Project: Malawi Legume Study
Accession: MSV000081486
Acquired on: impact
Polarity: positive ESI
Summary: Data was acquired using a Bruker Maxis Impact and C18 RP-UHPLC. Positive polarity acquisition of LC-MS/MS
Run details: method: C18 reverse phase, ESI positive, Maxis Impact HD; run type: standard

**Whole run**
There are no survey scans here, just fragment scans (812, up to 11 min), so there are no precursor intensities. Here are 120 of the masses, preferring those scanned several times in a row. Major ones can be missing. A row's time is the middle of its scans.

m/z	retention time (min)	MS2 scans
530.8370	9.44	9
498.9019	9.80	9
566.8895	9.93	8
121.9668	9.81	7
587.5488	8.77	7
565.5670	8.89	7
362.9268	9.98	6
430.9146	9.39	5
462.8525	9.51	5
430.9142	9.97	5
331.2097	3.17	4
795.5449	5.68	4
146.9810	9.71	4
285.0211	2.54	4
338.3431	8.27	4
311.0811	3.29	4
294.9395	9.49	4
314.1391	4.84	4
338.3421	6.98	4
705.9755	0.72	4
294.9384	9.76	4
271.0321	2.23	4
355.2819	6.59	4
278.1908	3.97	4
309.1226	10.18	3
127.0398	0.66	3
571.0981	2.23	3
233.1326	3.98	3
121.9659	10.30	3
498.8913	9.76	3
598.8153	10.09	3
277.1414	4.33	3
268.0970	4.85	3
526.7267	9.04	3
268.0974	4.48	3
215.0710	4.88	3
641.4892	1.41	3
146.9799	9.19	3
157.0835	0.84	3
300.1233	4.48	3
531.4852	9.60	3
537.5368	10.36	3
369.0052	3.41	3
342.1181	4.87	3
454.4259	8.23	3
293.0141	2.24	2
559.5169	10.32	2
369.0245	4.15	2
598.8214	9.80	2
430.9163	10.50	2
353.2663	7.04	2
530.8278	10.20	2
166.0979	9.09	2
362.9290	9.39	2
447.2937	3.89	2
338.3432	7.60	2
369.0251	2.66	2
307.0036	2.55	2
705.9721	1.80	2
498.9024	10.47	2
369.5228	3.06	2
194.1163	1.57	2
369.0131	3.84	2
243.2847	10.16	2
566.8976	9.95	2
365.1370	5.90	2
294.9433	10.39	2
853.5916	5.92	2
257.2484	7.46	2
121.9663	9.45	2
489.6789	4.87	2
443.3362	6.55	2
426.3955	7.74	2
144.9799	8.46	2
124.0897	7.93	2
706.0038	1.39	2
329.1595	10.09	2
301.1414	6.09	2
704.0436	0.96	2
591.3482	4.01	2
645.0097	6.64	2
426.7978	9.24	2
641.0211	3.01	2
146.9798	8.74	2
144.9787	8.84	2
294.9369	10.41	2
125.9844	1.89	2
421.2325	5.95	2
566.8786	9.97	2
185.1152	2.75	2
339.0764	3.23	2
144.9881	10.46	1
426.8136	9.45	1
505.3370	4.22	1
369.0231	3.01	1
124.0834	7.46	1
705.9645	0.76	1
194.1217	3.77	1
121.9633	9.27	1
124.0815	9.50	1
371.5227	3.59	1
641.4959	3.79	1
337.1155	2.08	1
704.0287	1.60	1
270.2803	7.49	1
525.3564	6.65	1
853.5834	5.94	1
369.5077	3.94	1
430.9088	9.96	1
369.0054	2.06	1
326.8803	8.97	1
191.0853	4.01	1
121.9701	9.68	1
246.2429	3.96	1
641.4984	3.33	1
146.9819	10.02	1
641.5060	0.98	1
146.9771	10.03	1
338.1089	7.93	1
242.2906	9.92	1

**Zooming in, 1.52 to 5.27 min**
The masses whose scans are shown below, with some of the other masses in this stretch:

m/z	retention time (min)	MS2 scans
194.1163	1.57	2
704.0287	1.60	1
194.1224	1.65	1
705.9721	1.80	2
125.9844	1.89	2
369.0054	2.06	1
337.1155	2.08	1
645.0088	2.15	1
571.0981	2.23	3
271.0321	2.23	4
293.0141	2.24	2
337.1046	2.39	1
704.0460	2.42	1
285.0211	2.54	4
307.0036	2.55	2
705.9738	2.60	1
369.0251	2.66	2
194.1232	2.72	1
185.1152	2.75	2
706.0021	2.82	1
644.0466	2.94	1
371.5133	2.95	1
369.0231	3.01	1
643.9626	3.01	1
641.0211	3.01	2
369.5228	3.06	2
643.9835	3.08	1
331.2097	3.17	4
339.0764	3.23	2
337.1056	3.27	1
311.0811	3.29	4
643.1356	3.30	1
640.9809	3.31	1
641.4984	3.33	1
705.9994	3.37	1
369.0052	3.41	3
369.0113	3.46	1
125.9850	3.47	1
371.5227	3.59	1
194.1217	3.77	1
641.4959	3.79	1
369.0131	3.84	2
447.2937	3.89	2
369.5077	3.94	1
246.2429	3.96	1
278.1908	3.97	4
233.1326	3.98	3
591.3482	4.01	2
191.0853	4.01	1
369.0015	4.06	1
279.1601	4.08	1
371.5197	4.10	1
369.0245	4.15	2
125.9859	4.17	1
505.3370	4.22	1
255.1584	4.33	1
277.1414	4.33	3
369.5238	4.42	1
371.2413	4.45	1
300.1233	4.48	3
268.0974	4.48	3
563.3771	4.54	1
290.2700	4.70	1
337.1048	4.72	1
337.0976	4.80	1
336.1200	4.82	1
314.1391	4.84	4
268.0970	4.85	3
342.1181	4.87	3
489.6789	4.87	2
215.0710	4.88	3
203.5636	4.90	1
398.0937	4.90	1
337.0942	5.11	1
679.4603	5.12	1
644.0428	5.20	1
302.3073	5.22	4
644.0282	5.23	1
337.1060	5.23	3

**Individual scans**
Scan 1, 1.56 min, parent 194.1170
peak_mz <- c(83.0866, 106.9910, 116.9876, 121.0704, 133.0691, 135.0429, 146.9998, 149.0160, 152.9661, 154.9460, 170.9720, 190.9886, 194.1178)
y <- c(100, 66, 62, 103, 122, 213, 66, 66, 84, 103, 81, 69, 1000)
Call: Ion formula probably C11H16NO2+.

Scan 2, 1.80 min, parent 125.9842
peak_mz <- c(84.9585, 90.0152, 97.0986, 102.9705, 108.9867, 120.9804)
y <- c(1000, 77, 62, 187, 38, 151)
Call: Likely calcium adduct ion: CaC3H4NO2+.

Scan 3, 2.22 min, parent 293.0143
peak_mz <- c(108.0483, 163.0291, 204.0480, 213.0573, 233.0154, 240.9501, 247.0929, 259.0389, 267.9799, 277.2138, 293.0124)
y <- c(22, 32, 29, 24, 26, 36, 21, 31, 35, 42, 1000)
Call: Ion formula probably C9H10N4NaO2S2+. A better scan would help confirm this.

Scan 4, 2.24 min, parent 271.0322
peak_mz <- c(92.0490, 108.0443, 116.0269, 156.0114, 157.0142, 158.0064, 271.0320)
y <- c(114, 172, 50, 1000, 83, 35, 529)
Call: [M+H]+ of sulfamethizole (C9H10N4O2S2); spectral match. Cc1nnc(NS(=O)(=O)c2ccc(N)cc2)s1 A positional isomer or stereoisomer could give the same spectrum.
Peak assignments:
92.0490 C6H6N+ (piece *c1ccc(N)cc1)
108.0443 C6H6NO+ (C3H5N3OS2 lost)
116.0269 C3H6N3S+ (C6H5NO2S lost)
156.0114 C6H6NO2S+ (piece *S(=O)(=O)c1ccc(N)cc1)
271.0320 C9H11N4O2S2+ (precursor)

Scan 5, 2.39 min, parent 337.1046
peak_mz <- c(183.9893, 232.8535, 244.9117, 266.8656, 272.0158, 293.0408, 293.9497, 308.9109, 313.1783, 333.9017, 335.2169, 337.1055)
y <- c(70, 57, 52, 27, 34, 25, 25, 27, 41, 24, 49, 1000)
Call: Ion formula probably C18H18NaO5+. Another ion of the same compound would help confirm this.

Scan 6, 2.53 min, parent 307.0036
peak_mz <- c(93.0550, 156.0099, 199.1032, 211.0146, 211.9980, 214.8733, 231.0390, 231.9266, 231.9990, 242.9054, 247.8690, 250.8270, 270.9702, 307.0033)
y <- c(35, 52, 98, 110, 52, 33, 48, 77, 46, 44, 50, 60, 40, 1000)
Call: Composition C10H9ClN4NaO2S+; not identified further. Another ion of the same compound would help confirm this.

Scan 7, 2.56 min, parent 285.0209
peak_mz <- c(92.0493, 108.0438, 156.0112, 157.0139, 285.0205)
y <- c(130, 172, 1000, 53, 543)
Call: [M+H]+, C10H9ClN4O2S, c1cc(Cl)nnc1NS(=O)(=O)c1ccc(N)cc1, Sulfachloropyridazine [level 2] The spectrum does not separate it from Sulfaclozine (Nc1ccc(S(=O)(=O)Nc2cncc(Cl)n2)cc1).
Peak assignments:
92.0493 C6H6N+ (C4H4ClN3O2S lost)
108.0438 C6H6NO+ (C4H4ClN3OS lost)
156.0112 C6H6NO2S+ (C4H4ClN3 lost)
285.0205 C10H10ClN4O2S+ (precursor)

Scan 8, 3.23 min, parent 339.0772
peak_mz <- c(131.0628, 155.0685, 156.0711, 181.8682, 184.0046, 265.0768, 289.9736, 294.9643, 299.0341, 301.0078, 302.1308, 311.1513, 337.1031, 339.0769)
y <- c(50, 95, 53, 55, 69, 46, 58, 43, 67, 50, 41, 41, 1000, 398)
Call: Ion formula probably C13H15N4O5S+. A better scan would help confirm this. Much of the strong signal is not assigned to this ion.

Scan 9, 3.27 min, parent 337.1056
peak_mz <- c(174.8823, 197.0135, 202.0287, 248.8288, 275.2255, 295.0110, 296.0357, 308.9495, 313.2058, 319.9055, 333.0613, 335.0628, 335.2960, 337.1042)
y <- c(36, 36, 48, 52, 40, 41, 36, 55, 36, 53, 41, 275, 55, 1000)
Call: Composition C18H18NaO5+; not identified further. Another ion of the same compound would help confirm this.

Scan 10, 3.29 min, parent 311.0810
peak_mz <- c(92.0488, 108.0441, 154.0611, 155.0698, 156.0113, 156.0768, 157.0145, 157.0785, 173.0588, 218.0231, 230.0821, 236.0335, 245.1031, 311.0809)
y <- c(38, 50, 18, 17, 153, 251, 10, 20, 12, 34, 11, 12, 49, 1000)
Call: [M+H]+ of Sulfadimethoxine (C12H14N4O4S); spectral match. COc1cc(NS(=O)(=O)c2ccc(N)cc2)nc(OC)n1 Could also be Sulfadoxine (COc1ncnc(NS(=O)(=O)c2ccc(N)cc2)c1OC).
Peak assignments:
92.0488 C6H6N+
108.0441 C6H6NO+
154.0611 C6H8N3O2+ (C6H7NO2S lost)
155.0698 C8H11O3+ (C4H4N4OS lost)
156.0113 C6H6NO2S+ (C6H9N3O2 lost)
156.0768 C6H10N3O2+ (C6H5NO2S lost)
218.0231 C6H8N3O4S+ (C6H7N lost)
245.1031 C12H13N4O2+ (H2O2S lost)
311.0809 C12H15N4O4S+ (precursor)

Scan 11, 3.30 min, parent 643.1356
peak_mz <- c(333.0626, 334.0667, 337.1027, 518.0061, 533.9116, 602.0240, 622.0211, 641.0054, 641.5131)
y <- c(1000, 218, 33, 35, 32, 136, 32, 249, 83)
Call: Appears at about the same time as scan 10, and together they fit one molecule, C12H14N4O4S, as [M+H]+ there and [2M+Na]+ here. The ion is then C24H28N8NaO8S2+.

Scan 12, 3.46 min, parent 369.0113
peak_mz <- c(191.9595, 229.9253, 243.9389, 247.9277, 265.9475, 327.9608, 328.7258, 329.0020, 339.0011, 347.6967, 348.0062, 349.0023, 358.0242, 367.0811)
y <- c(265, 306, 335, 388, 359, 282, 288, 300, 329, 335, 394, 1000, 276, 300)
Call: Mass differences fit CH2O to 339.0011. No formula scored well. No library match.

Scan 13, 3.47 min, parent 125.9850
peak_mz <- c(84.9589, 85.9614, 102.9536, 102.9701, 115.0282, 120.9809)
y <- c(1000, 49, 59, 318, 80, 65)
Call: Likely calcium adduct ion: CaC3H4NO2+.

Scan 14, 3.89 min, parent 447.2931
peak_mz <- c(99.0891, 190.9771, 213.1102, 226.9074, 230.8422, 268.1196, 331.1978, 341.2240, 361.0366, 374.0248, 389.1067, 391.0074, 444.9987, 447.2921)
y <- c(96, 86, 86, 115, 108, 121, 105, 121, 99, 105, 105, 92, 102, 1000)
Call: Composition C21H44NaO8+; not identified further. Another ion of the same compound would help confirm this.

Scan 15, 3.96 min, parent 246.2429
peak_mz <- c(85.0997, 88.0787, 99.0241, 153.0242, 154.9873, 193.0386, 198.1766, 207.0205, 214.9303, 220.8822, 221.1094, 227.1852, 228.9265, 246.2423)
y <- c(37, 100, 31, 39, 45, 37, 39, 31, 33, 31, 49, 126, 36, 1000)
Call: Ion formula probably C14H32NO2+.

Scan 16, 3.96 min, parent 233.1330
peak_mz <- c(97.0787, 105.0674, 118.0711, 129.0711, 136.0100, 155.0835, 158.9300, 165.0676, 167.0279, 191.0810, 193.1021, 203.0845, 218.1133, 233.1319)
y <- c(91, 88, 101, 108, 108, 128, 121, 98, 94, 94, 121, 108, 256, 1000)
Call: Composition C18H17+; not identified further. A better scan would help confirm this.

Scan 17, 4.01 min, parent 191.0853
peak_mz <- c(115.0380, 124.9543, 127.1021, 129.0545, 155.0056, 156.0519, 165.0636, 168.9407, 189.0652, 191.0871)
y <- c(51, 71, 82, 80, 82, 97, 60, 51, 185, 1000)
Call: Ion formula probably C15H11+. May be an in-source fragment.

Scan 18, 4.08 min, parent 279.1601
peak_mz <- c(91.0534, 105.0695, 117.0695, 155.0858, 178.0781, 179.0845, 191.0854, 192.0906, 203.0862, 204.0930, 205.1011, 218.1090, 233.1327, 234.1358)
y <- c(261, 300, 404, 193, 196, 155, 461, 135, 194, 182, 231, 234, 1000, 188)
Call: No formula scored well. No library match.

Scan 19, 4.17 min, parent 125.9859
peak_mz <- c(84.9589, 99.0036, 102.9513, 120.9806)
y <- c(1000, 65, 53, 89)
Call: Likely inorganic or metal-containing ion.

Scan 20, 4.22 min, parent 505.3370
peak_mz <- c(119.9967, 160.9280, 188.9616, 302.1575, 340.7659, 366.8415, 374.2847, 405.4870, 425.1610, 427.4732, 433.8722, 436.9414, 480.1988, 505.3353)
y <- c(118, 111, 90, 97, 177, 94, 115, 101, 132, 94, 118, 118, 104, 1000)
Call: Ion formula probably C24H50NaO9+. Another ion of the same compound would help confirm this.

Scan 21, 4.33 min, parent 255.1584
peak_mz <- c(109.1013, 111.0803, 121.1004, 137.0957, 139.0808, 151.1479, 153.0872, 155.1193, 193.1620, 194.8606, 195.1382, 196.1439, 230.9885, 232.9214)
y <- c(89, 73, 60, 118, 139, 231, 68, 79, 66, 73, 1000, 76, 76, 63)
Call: Composition C12H24NaO4+; not identified further. A better scan would help confirm this.
Peak assignments:
109.1013 C8H13+
111.0803 C7H11O+
121.1004 C9H13+
137.0957 C9H13O+
151.1479 C11H19+
195.1382 C12H19O2+

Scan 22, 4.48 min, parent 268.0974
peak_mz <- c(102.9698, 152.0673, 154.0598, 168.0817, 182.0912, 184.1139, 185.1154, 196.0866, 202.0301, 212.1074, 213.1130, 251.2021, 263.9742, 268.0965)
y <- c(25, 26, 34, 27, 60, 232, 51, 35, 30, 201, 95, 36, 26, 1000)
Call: Ion formula probably C16H14NO3+. A better scan would help confirm this.

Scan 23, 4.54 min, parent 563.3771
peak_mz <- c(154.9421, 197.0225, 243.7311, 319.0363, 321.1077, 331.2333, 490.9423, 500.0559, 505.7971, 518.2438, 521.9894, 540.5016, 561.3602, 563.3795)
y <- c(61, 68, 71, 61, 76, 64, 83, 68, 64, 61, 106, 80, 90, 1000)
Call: Ion formula probably C27H56NaO10+. Another ion of the same compound would help confirm this.

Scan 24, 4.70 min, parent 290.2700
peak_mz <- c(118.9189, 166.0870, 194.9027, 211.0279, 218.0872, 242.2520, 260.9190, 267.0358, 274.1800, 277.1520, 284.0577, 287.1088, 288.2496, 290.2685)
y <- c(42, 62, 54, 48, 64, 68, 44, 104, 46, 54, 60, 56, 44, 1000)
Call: Ion formula probably C16H36NO3+. A better scan would help confirm this.

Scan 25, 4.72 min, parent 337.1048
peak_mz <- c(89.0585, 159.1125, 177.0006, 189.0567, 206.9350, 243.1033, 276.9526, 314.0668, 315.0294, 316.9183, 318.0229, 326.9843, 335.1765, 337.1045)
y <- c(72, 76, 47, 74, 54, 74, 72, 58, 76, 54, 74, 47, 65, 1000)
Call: Composition C18H18NaO5+; not identified further. Another ion of the same compound would help confirm this.

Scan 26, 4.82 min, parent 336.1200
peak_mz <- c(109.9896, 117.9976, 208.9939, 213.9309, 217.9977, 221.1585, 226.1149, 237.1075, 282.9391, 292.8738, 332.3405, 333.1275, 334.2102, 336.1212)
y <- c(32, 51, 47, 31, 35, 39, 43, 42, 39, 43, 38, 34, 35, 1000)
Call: Composition C18H19NNaO4+; not identified further. Another ion of the same compound would help confirm this.

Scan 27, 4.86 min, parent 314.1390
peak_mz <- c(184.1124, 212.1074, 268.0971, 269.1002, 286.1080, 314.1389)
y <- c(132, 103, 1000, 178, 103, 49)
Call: [M+H]+ of C18H19NO4, probably Coumarin 314, CCOC(=O)c1cc2cc3c4c(c2oc1=O)CCCN4CCC3.
Peak assignments:
184.1124 C13H14N+ (C5H6O4 lost)
212.1074 C14H14NO+ (C4H6O3 lost)
268.0971 C16H14NO3+ (C2H6O lost)
286.1080 C16H16NO4+ (C2H4 lost)
314.1389 C18H20NO4+ (precursor)
Candidates for C18H19NO4 [M+H]+, with the chance of each:
Coumarin 314, CCOC(=O)c1cc2cc3c4c(c2oc1=O)CCCN4CCC3 (0.89)
other (0.11)

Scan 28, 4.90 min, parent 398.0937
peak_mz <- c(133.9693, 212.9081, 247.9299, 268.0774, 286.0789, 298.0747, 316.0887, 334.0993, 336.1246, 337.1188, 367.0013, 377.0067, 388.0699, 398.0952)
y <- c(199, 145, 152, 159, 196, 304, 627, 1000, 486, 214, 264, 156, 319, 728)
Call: No formula scored well. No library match.

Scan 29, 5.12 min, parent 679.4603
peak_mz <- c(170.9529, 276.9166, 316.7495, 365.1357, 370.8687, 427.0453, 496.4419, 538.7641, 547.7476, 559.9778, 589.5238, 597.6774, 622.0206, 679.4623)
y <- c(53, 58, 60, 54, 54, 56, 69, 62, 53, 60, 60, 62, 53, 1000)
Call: Ion formula probably C33H68NaO12+. Another ion of the same compound would help confirm this.

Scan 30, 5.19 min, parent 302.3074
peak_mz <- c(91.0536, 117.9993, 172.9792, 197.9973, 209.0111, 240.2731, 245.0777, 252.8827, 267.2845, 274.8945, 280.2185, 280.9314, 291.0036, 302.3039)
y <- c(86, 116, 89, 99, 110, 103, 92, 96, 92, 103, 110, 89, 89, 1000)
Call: Ion formula probably C18H40NO2+. A better scan would help confirm this.

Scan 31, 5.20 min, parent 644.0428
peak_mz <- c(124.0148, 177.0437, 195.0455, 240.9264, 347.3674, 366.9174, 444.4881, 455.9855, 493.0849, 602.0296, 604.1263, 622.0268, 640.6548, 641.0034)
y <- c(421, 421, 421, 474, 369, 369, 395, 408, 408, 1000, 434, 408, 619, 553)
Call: Mass differences fit C2H2O to 602.0296. No formula scored well. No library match.

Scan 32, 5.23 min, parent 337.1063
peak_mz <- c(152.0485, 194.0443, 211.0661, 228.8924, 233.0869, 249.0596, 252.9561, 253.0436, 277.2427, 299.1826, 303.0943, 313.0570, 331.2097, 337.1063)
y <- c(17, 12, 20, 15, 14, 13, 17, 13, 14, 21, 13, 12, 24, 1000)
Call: Ion formula probably C20H17O5+. A better scan would help confirm this.

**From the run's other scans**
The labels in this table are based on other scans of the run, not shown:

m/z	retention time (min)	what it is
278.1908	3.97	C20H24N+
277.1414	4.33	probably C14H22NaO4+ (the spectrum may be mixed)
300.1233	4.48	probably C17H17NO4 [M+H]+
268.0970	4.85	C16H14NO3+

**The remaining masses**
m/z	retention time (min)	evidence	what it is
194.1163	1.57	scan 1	tentatively C11H16NO2+
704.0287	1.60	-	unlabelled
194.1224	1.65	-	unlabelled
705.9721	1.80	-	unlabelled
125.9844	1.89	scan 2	probably a calcium adduct ion
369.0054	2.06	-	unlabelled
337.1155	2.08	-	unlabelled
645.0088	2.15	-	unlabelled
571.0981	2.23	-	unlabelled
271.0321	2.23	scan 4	putatively sulfamethizole, C9H10N4O2S2 [M+H]+, often an added standard
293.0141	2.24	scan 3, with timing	probably [M+Na]+ of the molecule that gives 271.0321 (putatively sulfamethizole), often an added standard
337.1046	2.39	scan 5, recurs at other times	tentatively C18H18NaO5+ (perhaps background, or a peak's tail)
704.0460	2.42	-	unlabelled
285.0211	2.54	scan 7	putatively Sulfachloropyridazine or an isomer, C10H9ClN4O2S [M+H]+, often an added standard
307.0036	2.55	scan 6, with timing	probably [M+Na]+ of the molecule that gives 285.0211 (putatively Sulfachloropyridazine or an isomer), often an added standard
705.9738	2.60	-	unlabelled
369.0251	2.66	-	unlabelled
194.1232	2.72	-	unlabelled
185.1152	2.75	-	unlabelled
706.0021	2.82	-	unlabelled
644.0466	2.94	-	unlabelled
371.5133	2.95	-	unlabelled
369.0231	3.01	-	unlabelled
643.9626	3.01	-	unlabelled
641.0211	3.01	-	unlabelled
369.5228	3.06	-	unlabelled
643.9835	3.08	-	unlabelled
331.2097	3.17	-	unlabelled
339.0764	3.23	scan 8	tentatively C13H15N4O5S+ (the spectrum may be mixed)
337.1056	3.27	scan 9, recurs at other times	probably C18H18NaO5+ (perhaps background, or a peak's tail)
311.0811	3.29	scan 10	putatively Sulfadimethoxine or an isomer, C12H14N4O4S [M+H]+, often an added standard
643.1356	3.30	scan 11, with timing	probably [2M+Na]+ of the molecule that gives 311.0811 (putatively Sulfadimethoxine or an isomer), often an added standard
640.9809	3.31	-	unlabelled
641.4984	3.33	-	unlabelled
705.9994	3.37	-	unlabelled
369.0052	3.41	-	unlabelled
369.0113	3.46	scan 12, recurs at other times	unlabelled (perhaps background, or a peak's tail)
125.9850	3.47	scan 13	probably a calcium adduct ion
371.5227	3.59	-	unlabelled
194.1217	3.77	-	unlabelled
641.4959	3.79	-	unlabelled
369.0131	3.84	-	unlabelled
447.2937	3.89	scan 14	probably C21H44NaO8+
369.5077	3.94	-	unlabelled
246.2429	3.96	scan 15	tentatively C14H32NO2+
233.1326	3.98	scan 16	probably C18H17+
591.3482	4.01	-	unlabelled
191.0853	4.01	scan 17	tentatively C15H11+
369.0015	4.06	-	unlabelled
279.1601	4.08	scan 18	unlabelled
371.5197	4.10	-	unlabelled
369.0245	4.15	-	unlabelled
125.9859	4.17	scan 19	probably an inorganic or metal-containing ion
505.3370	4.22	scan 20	tentatively C24H50NaO9+
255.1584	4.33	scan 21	probably C12H24NaO4+
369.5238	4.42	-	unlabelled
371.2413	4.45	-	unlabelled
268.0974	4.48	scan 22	tentatively C16H14NO3+
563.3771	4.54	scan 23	tentatively C27H56NaO10+
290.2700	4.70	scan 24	tentatively C16H36NO3+
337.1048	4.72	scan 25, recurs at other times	probably C18H18NaO5+ (perhaps background, or a peak's tail)
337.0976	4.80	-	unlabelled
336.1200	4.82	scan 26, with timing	probably [M+Na]+ of the molecule that gives 314.1391 (likely Coumarin 314), usually a lab contaminant
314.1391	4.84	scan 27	likely Coumarin 314, C18H19NO4 [M+H]+, usually a lab contaminant
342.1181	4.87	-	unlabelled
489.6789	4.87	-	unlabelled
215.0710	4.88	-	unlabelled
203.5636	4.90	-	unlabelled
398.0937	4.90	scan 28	unlabelled
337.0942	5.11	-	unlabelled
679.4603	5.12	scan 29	tentatively C33H68NaO12+
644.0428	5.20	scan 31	unlabelled
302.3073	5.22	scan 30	tentatively C18H40NO2+
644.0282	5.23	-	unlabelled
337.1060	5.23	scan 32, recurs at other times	tentatively C20H17O5+ (perhaps background, or a peak's tail)

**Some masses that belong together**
- At 2.23 min, 2 masses probably come from one molecule, putatively sulfamethizole (C9H10N4O2S2), often an added standard: 271.0321 [M+H]+ and 293.0141 [M+Na]+.
- At 2.54 min, 2 masses probably come from one molecule, putatively Sulfachloropyridazine or an isomer (C10H9ClN4O2S), often an added standard: 285.0211 [M+H]+ and 307.0036 [M+Na]+.
- At 3.29 min, 2 masses probably come from one molecule, putatively Sulfadimethoxine or an isomer (C12H14N4O4S), often an added standard: 311.0811 [M+H]+ and 643.1356 [2M+Na]+.
- At 4.84 min, 2 masses probably come from one molecule, likely Coumarin 314 (C18H19NO4), usually a lab contaminant: 314.1391 [M+H]+ and 336.1200 [M+Na]+.